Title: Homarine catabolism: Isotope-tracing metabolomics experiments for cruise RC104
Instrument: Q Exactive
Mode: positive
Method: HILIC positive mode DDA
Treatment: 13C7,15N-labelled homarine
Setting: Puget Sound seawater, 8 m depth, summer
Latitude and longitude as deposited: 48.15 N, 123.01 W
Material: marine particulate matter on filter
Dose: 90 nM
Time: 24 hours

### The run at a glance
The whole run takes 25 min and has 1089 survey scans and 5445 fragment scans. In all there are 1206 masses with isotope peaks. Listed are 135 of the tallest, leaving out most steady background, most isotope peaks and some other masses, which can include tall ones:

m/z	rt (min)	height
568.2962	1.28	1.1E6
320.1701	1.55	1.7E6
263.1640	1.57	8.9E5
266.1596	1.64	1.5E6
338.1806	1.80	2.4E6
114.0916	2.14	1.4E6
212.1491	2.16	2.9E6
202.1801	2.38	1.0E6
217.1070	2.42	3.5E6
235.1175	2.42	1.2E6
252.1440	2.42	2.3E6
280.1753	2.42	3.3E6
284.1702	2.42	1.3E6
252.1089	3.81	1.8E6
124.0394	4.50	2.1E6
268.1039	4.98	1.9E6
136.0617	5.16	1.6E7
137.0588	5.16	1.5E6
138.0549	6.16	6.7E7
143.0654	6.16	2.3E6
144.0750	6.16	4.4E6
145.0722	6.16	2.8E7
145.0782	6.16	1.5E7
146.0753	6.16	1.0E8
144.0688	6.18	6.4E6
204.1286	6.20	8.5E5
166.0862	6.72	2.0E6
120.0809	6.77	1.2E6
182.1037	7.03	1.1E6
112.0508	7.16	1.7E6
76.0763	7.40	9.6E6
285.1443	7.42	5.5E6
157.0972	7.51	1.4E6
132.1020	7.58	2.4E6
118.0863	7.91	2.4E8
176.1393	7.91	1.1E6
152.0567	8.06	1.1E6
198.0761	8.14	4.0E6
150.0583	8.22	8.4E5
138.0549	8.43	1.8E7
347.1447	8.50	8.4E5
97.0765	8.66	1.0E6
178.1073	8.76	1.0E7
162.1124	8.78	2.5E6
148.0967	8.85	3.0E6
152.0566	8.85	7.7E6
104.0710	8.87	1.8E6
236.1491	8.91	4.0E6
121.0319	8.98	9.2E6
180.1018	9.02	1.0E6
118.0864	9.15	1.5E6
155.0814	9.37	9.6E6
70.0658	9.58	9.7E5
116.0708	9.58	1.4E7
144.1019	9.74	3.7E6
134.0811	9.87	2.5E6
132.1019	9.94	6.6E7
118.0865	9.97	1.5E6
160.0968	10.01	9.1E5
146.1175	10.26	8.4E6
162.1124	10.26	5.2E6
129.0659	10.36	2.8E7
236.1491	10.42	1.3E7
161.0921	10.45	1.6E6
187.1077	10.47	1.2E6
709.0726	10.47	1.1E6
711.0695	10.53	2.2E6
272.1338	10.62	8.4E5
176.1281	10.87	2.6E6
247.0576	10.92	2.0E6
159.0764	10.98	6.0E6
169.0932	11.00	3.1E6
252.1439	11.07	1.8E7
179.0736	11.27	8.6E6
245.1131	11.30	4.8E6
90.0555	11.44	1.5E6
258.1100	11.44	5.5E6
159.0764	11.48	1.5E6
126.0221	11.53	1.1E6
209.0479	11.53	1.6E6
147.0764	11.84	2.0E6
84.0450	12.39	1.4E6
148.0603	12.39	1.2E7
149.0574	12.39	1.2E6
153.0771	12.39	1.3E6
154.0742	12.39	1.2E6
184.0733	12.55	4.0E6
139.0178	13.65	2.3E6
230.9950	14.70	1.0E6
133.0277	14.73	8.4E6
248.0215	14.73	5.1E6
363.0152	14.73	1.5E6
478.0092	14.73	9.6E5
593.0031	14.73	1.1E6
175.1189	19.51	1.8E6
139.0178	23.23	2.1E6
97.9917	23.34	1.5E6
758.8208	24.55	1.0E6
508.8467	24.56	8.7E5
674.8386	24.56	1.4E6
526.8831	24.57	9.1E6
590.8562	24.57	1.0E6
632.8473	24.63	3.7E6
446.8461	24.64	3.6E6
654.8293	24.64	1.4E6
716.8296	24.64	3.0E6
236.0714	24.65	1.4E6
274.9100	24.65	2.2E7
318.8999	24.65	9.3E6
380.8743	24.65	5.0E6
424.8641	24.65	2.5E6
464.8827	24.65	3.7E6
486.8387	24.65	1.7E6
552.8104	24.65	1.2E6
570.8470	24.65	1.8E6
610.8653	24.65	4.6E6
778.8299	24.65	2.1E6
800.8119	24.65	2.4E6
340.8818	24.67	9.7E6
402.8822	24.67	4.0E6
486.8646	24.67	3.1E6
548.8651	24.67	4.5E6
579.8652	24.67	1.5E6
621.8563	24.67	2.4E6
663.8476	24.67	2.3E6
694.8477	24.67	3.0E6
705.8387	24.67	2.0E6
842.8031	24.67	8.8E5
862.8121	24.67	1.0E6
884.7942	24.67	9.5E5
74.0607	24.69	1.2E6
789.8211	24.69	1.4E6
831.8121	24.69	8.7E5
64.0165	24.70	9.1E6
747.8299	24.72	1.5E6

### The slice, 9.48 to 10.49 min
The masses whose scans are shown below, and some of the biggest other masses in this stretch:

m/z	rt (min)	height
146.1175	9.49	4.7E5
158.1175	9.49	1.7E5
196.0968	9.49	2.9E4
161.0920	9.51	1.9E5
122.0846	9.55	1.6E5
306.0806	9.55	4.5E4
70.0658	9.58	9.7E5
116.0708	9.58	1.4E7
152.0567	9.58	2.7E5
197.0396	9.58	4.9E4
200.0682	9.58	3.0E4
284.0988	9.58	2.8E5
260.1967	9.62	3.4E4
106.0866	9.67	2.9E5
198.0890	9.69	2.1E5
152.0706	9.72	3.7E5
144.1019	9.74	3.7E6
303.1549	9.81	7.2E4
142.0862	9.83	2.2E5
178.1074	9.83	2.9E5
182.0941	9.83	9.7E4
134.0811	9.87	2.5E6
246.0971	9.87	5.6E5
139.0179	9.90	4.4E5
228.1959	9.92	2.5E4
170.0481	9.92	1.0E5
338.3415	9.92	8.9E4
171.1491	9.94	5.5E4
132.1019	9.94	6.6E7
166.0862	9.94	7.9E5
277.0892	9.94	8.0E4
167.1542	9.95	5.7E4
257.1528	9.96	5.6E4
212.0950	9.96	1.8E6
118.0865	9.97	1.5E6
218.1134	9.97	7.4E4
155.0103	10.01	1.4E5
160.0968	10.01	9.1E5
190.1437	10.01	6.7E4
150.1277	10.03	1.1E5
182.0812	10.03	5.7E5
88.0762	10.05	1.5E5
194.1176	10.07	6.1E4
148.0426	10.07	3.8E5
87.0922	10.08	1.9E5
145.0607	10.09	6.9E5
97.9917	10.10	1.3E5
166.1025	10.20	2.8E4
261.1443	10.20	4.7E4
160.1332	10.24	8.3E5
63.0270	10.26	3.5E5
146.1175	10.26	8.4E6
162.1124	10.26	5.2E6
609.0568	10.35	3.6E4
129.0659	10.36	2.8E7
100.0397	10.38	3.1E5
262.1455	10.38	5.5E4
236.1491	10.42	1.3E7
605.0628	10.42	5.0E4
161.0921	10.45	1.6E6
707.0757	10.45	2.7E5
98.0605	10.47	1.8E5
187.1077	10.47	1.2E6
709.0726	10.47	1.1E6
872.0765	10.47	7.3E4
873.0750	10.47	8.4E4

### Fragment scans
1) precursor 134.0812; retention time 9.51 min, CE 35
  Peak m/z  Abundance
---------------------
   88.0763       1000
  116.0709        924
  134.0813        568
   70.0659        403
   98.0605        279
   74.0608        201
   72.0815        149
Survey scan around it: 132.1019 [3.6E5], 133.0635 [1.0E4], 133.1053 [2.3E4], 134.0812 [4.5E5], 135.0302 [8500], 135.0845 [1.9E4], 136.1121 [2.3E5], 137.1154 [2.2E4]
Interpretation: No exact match. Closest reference: a known compound, CCNC(C(=O)O)C(C)O ([M+H]+ 148.0968), shifted by -14.0157 (-CH2). That gives C5H11NO3 ([M+H]+). Reads as one CH2 fewer (demethylated form or lower homolog).
Peaks:
70.0659 C4H8N+ loss of CH2O2 + H2O
72.0815 C4H10N+ loss of CH2O3
74.0608 C3H8NO+ loss of C2H4O2
88.0763 C4H10NO+ loss of CH2O2
98.0605 C5H8NO+ loss of 2 H2O
116.0709 C5H10NO2+ loss of H2O
134.0813 C5H12NO3+ (precursor)

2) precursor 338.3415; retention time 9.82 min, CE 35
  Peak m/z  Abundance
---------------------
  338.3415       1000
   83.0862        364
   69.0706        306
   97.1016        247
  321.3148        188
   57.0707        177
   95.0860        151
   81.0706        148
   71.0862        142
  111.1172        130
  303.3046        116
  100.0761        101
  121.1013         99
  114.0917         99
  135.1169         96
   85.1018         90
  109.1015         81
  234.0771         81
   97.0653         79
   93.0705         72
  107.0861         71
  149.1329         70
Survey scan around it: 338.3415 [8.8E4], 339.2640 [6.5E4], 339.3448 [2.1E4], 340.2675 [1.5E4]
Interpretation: Likely formula C22H43NO ([M+H]+, ion C22H44NO+). Confidence 0.94.
Peaks:
57.0707 C4H9+
69.0706 C5H9+
71.0862 C5H11+
81.0706 C6H9+
83.0862 C6H11+
85.1018 C6H13+
93.0705 C7H9+
95.0860 C7H11+
97.0653 C6H9O+
97.1016 C7H13+
100.0761 C5H10NO+
107.0861 C8H11+
109.1015 C8H13+
111.1172 C8H15+
114.0917 C6H12NO+
121.1013 C9H13+
135.1169 C10H15+
149.1329 C11H17+
303.3046 C22H39+ loss of H2O + NH3
338.3415 C22H44NO+ (precursor)

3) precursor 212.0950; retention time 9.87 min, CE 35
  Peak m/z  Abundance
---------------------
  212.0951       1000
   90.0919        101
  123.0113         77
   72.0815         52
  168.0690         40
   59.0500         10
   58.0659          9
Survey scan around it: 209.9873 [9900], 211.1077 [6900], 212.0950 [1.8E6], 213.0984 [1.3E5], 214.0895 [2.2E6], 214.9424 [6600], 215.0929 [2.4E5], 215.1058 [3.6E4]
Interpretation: Composition C7H18NO4S+; not identified further. Confidence 1.00. Likely class: Organic sulfonic acids and derivatives.
Peaks:
58.0659 C3H8N+ loss of C4H10O4S
59.0500 C3H7O+ loss of C4H11NO3S
72.0815 C4H10N+ loss of C3H8O4S
90.0919 C4H12NO+ loss of C3H6O3S
123.0113 C3H7O3S+ loss of C4H11NO
168.0690 C5H14NO3S+ loss of C2H4O
212.0951 C7H18NO4S+ (precursor)

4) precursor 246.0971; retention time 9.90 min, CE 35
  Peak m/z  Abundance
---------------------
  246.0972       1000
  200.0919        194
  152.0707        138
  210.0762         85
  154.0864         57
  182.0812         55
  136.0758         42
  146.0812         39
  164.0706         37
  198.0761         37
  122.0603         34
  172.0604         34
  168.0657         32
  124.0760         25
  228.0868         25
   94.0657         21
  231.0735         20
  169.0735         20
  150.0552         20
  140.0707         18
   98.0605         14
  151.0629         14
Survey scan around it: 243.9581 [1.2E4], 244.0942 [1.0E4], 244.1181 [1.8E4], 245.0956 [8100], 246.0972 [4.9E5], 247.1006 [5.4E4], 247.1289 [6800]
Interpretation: [M+H]+ of C10H15NO6; best candidate, uncertain: Mycosporine glycine, COC1=C(NCC(=O)O)CC(O)(CO)CC1=O. Confidence 0.53.
Chance of each structure for C10H15NO6 [M+H]+:
Mycosporine glycine, COC1=C(NCC(=O)O)CC(O)(CO)CC1=O: 0.53
something else: 0.47
Peaks:
94.0657 C6H8N+ loss of C4H8O6
98.0605 C5H8NO+ loss of C5H8O5
122.0603 C7H8NO+ loss of C3H8O5
124.0760 C7H10NO+ loss of C3H6O5
136.0758 C8H10NO+ loss of C2H6O5
140.0707 C7H10NO2+ loss of C3H6O4
146.0812 C6H12NO3+ loss of C4H4O3
150.0552 C8H8NO2+
152.0707 C8H10NO2+ loss of C2H6O4
154.0864 C8H12NO2+ loss of C2H4O4
164.0706 C9H10NO2+
168.0657 C8H10NO3+ loss of C2H6O3
169.0735 C8H11NO3+•
172.0604 C7H10NO4+ loss of C3H6O2
182.0812 C9H12NO3+ loss of CH2O2 + H2O
198.0761 C9H12NO4+ loss of CH4O2
200.0919 C9H14NO4+ loss of CH2O2
210.0762 C10H12NO4+ loss of 2 H2O
228.0868 C10H14NO5+ loss of H2O
231.0735 C9H13NO6+•
246.0972 C10H16NO6+ (precursor)

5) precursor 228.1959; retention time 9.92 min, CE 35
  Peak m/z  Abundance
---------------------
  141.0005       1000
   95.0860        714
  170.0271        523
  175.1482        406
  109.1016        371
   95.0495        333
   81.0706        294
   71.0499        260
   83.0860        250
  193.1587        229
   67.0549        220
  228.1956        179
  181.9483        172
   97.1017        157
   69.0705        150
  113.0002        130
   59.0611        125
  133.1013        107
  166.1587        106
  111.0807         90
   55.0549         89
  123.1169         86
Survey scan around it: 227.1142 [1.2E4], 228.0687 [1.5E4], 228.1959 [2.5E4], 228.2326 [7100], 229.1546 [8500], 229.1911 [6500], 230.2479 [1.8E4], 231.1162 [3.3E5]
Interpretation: Likely formula C13H25NO2 ([M+H]+, ion C13H26NO2+). Confidence 0.71.
Chance of each structure for C13H25NO2 [M+H]+:
13-aminotridec-8-enoic acid, NCCCCC=CCCCCCCC(=O)O: 0.33
something else: 0.67
Peaks:
55.0549 C4H7+ loss of C9H19NO2
67.0549 C5H7+ loss of C8H19NO2
69.0705 C5H9+ loss of C8H17NO2
71.0499 C4H7O+ loss of C9H19NO
81.0706 C6H9+ loss of C7H17NO2
83.0860 C6H11+ loss of C7H15NO2
95.0495 C6H7O+
95.0860 C7H11+ loss of C6H15NO2
97.1017 C7H13+ loss of C6H13NO2
109.1016 C8H13+ loss of C5H13NO2
111.0807 C7H11O+ loss of C6H15NO
123.1169 C9H15+ loss of C4H11NO2
133.1013 C10H13+
166.1587 C11H20N+ loss of C2H6O2
175.1482 C13H19+ loss of 2 H2O + NH3
193.1587 C13H21O+ loss of H2O + NH3
228.1956 C13H26NO2+ (precursor)

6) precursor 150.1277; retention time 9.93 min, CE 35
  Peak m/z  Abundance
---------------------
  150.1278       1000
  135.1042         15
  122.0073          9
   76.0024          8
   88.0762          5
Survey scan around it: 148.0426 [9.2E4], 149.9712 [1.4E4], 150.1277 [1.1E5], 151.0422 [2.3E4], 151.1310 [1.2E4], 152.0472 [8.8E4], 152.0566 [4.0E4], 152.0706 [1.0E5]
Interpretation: Composition C10H16N+; not identified further.

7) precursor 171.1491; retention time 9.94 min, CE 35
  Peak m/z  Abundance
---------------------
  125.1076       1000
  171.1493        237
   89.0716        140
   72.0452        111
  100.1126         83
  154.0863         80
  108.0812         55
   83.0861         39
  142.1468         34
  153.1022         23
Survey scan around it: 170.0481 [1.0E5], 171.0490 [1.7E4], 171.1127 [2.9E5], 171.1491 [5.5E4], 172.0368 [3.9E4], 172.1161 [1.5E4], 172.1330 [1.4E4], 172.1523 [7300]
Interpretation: Likely formula C9H18N2O ([M+H]+, ion C9H19N2O+). Confidence 0.82. The spectrum may be mixed.
Peaks:
72.0452 C3H6NO+ loss of C6H13N
89.0716 C3H9N2O+ loss of C6H10
100.1126 C6H14N+ loss of C3H5NO
108.0812 C7H10N+
125.1076 C7H13N2+ loss of C2H6O
171.1493 C9H19N2O+ (precursor)

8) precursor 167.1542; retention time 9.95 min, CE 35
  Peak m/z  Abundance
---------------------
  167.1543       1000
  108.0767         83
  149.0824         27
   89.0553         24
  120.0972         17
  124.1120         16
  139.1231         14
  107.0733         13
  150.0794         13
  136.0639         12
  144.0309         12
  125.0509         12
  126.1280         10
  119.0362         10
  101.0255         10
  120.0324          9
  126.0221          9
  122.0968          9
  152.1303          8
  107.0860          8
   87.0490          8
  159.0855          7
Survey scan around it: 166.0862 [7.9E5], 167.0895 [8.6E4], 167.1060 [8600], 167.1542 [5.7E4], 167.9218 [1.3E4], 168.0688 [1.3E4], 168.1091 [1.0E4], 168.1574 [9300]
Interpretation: Best ion formula, uncertain: C10H19N2+. A better scan would help confirm this. The spectrum may be mixed.

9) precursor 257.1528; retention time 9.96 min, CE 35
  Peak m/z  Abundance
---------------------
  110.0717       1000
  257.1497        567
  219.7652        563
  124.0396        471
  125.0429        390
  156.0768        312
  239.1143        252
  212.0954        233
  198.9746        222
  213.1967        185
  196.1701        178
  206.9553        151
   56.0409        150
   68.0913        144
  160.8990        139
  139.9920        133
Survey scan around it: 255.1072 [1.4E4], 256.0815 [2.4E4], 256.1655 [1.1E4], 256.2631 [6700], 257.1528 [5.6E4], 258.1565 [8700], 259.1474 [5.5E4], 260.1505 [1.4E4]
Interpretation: Mass differences fit C2H7N to 212.0954. Fragments with one fitting formula: 110.0717 C5H8N3+. Possible markers: 110.0717 (histidine immonium).

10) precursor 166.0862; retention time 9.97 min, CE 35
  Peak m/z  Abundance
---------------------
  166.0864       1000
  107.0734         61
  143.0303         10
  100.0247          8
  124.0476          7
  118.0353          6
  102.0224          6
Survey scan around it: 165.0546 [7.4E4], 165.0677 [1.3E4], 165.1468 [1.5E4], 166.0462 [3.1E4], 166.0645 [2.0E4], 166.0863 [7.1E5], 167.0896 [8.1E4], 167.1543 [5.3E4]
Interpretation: Best ion formula, uncertain: C9H12NO2+. Confidence 0.87.
Chance of each structure:
3-(1-methylpyridin-1-ium-3-yl)propanoic acid, C[n+]1cccc(CCC(=O)O)c1 as [M]+: 0.19
3-(6-methyl-3-pyridinyl)propanoic acid, Cc1ccc(CCC(=O)O)cn1 as [M+H]+: 0.04
3-(1-methylpyridin-1-ium-4-yl)propanoic acid, C[n+]1ccc(CCC(=O)O)cc1 as [M]+: 0.04
something else: 0.73
Peaks:
107.0734 C7H9N+•
166.0864 C9H12NO2+ (precursor)

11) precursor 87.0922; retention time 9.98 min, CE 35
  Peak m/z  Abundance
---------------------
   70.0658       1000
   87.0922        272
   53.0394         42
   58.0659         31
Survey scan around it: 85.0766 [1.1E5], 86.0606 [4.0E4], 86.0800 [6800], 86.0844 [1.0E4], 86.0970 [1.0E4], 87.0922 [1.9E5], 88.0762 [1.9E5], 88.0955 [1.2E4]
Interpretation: Likely formula C4H10N2 ([M+H]+, ion C4H11N2+). Confidence 0.87.
Peaks:
70.0658 C4H8N+ loss of NH3
87.0922 C4H11N2+ (precursor)

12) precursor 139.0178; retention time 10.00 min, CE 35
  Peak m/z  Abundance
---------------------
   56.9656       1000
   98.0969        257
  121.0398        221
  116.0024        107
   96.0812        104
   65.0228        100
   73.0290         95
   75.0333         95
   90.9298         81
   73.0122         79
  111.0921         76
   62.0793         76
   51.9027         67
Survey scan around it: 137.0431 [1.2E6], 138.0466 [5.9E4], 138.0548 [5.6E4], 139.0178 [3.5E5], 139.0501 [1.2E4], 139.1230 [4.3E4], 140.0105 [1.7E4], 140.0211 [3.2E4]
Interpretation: Likely calcium adduct ion: CaC4H7N2O+. A better scan would help confirm this. Confidence 0.90.

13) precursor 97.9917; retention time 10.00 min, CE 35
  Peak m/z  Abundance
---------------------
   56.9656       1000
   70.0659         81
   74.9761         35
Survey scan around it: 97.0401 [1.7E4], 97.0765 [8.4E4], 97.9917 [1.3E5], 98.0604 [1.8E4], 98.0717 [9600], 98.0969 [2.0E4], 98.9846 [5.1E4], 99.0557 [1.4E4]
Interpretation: Reads as inorganic or metal-containing ion. A better scan would help confirm this. Confidence 0.78.

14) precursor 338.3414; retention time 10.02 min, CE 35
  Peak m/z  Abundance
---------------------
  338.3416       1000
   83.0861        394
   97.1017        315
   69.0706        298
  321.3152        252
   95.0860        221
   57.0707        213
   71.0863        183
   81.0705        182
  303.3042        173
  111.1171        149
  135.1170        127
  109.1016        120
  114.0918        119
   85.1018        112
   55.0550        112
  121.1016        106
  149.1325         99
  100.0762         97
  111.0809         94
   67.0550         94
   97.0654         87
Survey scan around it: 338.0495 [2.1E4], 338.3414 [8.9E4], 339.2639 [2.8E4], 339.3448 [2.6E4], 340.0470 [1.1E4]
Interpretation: Likely formula C22H43NO ([M+H]+, ion C22H44NO+). Confidence 0.94.
Peaks:
55.0550 C4H7+
57.0707 C4H9+
67.0550 C5H7+
69.0706 C5H9+
71.0863 C5H11+
81.0705 C6H9+
83.0861 C6H11+
85.1018 C6H13+
95.0860 C7H11+
97.0654 C6H9O+
97.1017 C7H13+
100.0762 C5H10NO+
109.1016 C8H13+
111.0809 C7H11O+
111.1171 C8H15+
114.0918 C6H12NO+
121.1016 C9H13+
135.1170 C10H15+
149.1325 C11H17+
321.3152 C22H41O+ loss of NH3
338.3416 C22H44NO+ (precursor)

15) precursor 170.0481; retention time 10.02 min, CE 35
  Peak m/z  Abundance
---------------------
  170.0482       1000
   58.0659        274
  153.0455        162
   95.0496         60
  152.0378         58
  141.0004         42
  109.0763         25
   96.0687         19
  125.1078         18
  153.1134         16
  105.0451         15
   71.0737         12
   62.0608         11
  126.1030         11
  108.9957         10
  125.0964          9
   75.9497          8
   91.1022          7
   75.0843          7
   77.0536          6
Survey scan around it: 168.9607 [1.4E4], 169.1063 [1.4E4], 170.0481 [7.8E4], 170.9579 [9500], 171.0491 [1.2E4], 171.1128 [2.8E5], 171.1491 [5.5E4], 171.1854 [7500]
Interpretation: Mass differences fit H2O to 152.0378. Fragments with one fitting formula: 109.0763 C6H9N2+, 105.0451 C6H5N2+, 95.0496 C6H7O+.

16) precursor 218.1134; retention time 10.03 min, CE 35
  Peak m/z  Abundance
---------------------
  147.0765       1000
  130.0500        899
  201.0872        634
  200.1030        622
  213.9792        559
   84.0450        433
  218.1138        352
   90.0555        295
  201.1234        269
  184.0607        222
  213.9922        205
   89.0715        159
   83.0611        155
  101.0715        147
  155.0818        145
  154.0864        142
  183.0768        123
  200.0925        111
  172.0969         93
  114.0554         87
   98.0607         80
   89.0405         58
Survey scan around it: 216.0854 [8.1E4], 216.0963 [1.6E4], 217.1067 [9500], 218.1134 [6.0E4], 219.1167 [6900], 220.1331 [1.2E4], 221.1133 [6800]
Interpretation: Tentatively Alanyl-l-glutamine, CC(N)C(=O)NC(CCC(N)=O)C(=O)O or a related isomer (C8H15N3O4, [M+H]+). Confidence 0.55. Likely class: Carboxylic acids and derivatives.
Peaks:
83.0611 C4H7N2+ loss of C4H9NO4
84.0450 C4H6NO+ loss of C4H10N2O3
89.0715 C3H9N2O+ loss of C5H7NO3
90.0555 C3H8NO2+ loss of C5H8N2O2
98.0607 C5H8NO+ loss of C3H8N2O3
101.0715 C4H9N2O+ loss of C4H7NO3
114.0554 C5H8NO2+ loss of C3H8N2O2
130.0500 C5H8NO3+ loss of C3H8N2O
147.0765 C5H11N2O3+ loss of C3H5NO
155.0818 C7H11N2O2+ loss of CH5NO2
183.0768 C8H11N2O3+ loss of H2O + NH3
200.1030 C8H14N3O3+ loss of H2O
201.0872 C8H13N2O4+ loss of NH3
218.1138 C8H16N3O4+ (precursor)

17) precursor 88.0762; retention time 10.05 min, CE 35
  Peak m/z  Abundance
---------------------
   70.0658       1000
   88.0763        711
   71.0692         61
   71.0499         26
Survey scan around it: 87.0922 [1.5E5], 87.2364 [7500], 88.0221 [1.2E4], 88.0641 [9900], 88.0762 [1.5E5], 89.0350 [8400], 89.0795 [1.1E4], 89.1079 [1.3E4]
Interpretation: Mass differences fit H2O to 70.0658. Fragments with one fitting formula: 70.0658 C4H8N+. Possible markers: 70.0658 (proline immonium).

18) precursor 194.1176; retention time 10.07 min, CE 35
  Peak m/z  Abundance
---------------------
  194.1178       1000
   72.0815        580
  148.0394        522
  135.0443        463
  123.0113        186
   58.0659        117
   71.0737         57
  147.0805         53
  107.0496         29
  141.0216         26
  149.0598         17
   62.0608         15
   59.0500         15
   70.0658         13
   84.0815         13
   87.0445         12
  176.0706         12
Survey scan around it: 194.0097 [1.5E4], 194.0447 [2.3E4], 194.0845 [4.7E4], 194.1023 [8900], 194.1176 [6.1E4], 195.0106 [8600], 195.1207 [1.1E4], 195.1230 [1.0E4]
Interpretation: Composition C11H16NO2+; not identified further. Confidence 0.99.
Peaks:
58.0659 C3H8N+ loss of C8H8O2
72.0815 C4H10N+ loss of C7H6O2
107.0496 C7H7O+ loss of C4H9NO
135.0443 C8H7O2+ loss of C3H9N
147.0805 C10H11O+ loss of CH5NO
194.1178 C11H16NO2+ (precursor)

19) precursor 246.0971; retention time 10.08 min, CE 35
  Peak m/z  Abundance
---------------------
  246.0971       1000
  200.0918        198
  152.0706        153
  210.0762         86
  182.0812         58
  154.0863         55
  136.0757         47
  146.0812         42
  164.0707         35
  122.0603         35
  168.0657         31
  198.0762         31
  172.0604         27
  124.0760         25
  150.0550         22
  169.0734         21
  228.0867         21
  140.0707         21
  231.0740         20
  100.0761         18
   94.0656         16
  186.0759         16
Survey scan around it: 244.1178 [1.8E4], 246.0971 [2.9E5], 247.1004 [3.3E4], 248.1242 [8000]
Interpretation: [M+H]+ of C10H15NO6; best candidate, uncertain: Mycosporine glycine, COC1=C(NCC(=O)O)CC(O)(CO)CC1=O. Confidence 0.53. Likely class: Carboxylic acids and derivatives.
Chance of each structure for C10H15NO6 [M+H]+:
Mycosporine glycine, COC1=C(NCC(=O)O)CC(O)(CO)CC1=O: 0.53
something else: 0.47
Peaks:
94.0656 C6H8N+ loss of C4H8O6
100.0761 C5H10NO+ loss of C5H6O5
122.0603 C7H8NO+ loss of C3H8O5
124.0760 C7H10NO+ loss of C3H6O5
136.0757 C8H10NO+ loss of C2H6O5
140.0707 C7H10NO2+ loss of C3H6O4
146.0812 C6H12NO3+ loss of C4H4O3
150.0550 C8H8NO2+
152.0706 C8H10NO2+ loss of C2H6O4
154.0863 C8H12NO2+ loss of C2H4O4
164.0707 C9H10NO2+
168.0657 C8H10NO3+ loss of C2H6O3
169.0734 C8H11NO3+•
172.0604 C7H10NO4+ loss of C3H6O2
182.0812 C9H12NO3+ loss of CH2O2 + H2O
186.0759 C8H12NO4+ loss of C2H4O2
198.0762 C9H12NO4+ loss of CH4O2
200.0918 C9H14NO4+ loss of CH2O2
210.0762 C10H12NO4+ loss of 2 H2O
228.0867 C10H14NO5+ loss of H2O
231.0740 C9H13NO6+•
246.0971 C10H16NO6+ (precursor)

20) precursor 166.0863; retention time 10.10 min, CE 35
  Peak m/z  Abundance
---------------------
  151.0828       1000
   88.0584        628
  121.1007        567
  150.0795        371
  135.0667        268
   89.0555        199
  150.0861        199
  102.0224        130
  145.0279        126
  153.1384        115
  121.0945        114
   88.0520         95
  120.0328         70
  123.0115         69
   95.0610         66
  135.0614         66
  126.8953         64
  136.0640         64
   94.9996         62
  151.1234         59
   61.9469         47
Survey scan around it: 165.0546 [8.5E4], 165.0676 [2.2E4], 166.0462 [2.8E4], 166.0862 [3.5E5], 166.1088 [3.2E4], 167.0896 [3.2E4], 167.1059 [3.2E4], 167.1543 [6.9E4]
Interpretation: Best ion formula, uncertain: C9H12NO2+. Possibly formed in the source. Some main peaks are unassigned, so the spectrum may be mixed.

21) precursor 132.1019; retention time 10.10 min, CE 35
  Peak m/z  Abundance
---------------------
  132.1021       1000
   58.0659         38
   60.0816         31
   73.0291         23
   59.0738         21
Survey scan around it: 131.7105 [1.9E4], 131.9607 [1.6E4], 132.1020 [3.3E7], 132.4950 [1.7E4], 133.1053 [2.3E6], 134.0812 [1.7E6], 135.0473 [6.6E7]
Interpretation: Likely Beta-alanine betaine, C[N+](C)(C)CCC(=O)[O-] or a close isomer (C6H13NO2, [M+H]+). Confidence 0.76. Likely class: Organonitrogen compounds.
Peaks:
58.0659 C3H8N+ dimethyliminium
60.0816 C3H10N+ protonated trimethylamine
73.0291 C3H5O2+ loss of C3H9N
132.1021 C6H14NO2+ (precursor)

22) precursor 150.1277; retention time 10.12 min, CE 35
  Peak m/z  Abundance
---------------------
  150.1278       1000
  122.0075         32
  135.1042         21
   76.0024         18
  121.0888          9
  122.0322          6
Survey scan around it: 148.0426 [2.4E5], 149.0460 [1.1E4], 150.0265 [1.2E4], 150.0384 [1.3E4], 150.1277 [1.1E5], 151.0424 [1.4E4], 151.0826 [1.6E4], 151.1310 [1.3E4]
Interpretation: Composition C10H16N+; not identified further.

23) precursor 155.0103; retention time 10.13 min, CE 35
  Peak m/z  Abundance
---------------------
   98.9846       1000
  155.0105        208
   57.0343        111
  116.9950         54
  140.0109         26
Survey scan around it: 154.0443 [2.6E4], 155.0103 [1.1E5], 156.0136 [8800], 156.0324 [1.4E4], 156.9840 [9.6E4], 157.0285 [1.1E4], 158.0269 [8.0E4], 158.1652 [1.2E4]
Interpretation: Composition C3H8O5P+; not identified further. Confidence 1.00.
Peaks:
57.0343 C3H5O+ loss of H3PO4
98.9846 H4O4P+ loss of C3H4O
116.9950 H6O5P+ loss of C3H2
155.0105 C3H8O5P+ (precursor)

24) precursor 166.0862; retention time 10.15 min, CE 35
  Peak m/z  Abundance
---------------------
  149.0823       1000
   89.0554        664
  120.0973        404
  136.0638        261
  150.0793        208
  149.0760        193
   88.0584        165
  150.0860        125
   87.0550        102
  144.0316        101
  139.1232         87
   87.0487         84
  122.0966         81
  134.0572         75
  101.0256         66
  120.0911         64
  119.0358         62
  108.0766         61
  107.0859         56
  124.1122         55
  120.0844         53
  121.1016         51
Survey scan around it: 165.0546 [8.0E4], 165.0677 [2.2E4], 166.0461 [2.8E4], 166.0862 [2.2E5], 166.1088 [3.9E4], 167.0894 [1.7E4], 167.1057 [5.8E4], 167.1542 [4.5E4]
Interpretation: Best ion formula, uncertain: C9H12NO2+. Some main peaks are unassigned, so the spectrum may be mixed.

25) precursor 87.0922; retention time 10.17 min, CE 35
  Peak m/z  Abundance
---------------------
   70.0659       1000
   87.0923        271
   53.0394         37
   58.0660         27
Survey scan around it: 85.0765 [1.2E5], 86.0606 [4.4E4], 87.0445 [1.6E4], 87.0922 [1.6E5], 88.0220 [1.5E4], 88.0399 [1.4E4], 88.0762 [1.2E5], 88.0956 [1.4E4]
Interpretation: Likely formula C4H10N2 ([M+H]+, ion C4H11N2+). Confidence 0.85.
Chance of each structure for C4H10N2 [M+H]+:
2-methylprop-1-ene-1,1-diamine, CC(C)=C(N)N: 0.11
1-imino-2-methylpropan-2-amine, CC(C)(N)C=N: 0.04
but-3-ene-1,1-diamine, C=CCC(N)N: 0.04
2-(methylideneamino)propan-2-amine, C=NC(C)(C)N: 0.04
pyrrolidin-3-amine, NC1CCNC1: 0.03
something else: 0.74
Peaks:
70.0659 C4H8N+ loss of NH3
87.0923 C4H11N2+ (precursor)

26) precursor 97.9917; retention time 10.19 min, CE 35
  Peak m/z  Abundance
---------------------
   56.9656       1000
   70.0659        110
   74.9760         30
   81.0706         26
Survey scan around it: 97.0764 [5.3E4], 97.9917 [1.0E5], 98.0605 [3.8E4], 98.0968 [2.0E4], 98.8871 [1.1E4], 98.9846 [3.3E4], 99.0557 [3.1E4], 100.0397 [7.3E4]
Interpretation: Reads as inorganic or metal-containing ion. Confidence 0.80.

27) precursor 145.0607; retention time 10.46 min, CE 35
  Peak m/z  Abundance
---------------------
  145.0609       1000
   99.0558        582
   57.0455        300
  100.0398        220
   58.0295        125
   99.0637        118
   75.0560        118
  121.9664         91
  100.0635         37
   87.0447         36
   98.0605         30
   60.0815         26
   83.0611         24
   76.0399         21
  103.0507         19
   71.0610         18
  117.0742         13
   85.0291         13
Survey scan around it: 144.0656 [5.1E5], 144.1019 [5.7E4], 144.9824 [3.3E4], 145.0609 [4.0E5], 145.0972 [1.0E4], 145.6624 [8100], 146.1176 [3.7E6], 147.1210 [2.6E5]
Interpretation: Likely formula C5H8N2O3 ([M+H]+, ion C5H9N2O3+). Confidence 0.77.
Chance of each structure for C5H8N2O3 [M+H]+:
CC1=NC(C(=O)O)CON1 (in silico): 0.09
2-amino-3-imino-4-oxopentanoic acid, CC(=O)C(=N)C(N)C(=O)O: 0.03
something else: 0.88
Peaks:
57.0455 C2H5N2+ loss of C3H4O3
58.0295 C2H4NO+ loss of C3H5NO2
75.0560 C2H7N2O+ loss of C3H2O2
83.0611 C4H7N2+ loss of CH2O3
87.0447 C4H7O2+ loss of CH2N2O
99.0558 C4H7N2O+ loss of CH2O2
100.0398 C4H6NO2+ loss of CH3NO
145.0609 C5H9N2O3+ (precursor)

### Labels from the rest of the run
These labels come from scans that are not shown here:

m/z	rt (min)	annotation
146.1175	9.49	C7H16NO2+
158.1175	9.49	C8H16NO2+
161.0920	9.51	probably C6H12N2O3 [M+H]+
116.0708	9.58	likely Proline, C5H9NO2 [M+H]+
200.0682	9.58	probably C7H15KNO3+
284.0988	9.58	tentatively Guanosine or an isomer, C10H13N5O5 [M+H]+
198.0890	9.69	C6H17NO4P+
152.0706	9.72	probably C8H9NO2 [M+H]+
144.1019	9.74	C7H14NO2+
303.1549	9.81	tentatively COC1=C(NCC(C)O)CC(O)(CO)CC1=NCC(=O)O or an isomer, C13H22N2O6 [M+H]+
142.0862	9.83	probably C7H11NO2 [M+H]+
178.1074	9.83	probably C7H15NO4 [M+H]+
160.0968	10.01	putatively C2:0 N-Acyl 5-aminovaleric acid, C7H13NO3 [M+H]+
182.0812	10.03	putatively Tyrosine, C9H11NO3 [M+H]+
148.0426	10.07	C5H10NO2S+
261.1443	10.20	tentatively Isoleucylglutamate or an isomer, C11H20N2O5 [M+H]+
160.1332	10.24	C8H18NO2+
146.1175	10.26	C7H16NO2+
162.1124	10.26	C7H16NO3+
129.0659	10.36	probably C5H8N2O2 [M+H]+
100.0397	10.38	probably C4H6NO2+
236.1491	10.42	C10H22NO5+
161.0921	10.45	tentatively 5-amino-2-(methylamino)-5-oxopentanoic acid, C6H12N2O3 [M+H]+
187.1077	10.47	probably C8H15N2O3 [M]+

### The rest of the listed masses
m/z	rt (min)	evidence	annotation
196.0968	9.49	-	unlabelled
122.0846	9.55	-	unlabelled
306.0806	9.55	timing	probably [M+Na]+ of the molecule that gives 284.0988 (tentatively Guanosine or an isomer)
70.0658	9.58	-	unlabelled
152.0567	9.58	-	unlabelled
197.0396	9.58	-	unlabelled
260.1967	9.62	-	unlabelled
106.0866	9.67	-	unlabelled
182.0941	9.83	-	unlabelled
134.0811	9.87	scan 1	probably C5H11NO3 [M+H]+
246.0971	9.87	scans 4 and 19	tentatively Mycosporine glycine, C10H15NO6 [M+H]+
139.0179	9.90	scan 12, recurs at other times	probably a calcium adduct ion (perhaps background, or a peak's tail)
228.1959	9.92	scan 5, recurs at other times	probably C13H25NO2 [M+H]+ (perhaps background, or a peak's tail)
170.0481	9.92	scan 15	unlabelled
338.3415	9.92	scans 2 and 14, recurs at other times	probably C22H43NO [M+H]+ (perhaps background, or a peak's tail)
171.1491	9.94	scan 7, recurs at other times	probably C9H18N2O [M+H]+ (the spectrum may be mixed) (perhaps background, or a peak's tail)
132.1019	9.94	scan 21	likely Beta-alanine betaine or an isomer, C6H13NO2 [M+H]+
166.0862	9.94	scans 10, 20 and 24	tentatively C9H12NO2+
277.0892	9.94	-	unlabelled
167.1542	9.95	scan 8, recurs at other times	tentatively C10H19N2+ (the spectrum may be mixed) (perhaps background, or a peak's tail)
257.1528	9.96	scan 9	unlabelled
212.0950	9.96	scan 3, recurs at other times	C7H18NO4S+ (perhaps background, or a peak's tail)
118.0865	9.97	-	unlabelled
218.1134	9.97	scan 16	tentatively Alanyl-l-glutamine or an isomer, C8H15N3O4 [M+H]+
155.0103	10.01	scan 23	C3H8O5P+
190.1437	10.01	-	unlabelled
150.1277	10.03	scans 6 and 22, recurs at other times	probably C10H16N+ (perhaps background, or a peak's tail)
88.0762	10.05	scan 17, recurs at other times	unlabelled (perhaps background, or a peak's tail)
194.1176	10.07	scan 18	C11H16NO2+
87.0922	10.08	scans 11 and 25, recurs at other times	probably C4H10N2 [M+H]+ (perhaps background, or a peak's tail)
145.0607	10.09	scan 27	probably C5H8N2O3 [M+H]+
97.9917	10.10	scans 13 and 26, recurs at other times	probably an inorganic or metal-containing ion (perhaps background, or a peak's tail)
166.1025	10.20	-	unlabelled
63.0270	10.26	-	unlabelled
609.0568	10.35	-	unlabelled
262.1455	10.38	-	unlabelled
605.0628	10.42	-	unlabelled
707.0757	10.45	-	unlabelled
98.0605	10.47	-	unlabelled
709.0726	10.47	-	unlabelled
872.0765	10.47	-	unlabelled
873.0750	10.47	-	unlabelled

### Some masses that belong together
- At 9.58 min, 2 masses probably come from one molecule, tentatively Guanosine or an isomer (C10H13N5O5): 284.0988 [M+H]+ and 306.0806 [M+Na]+.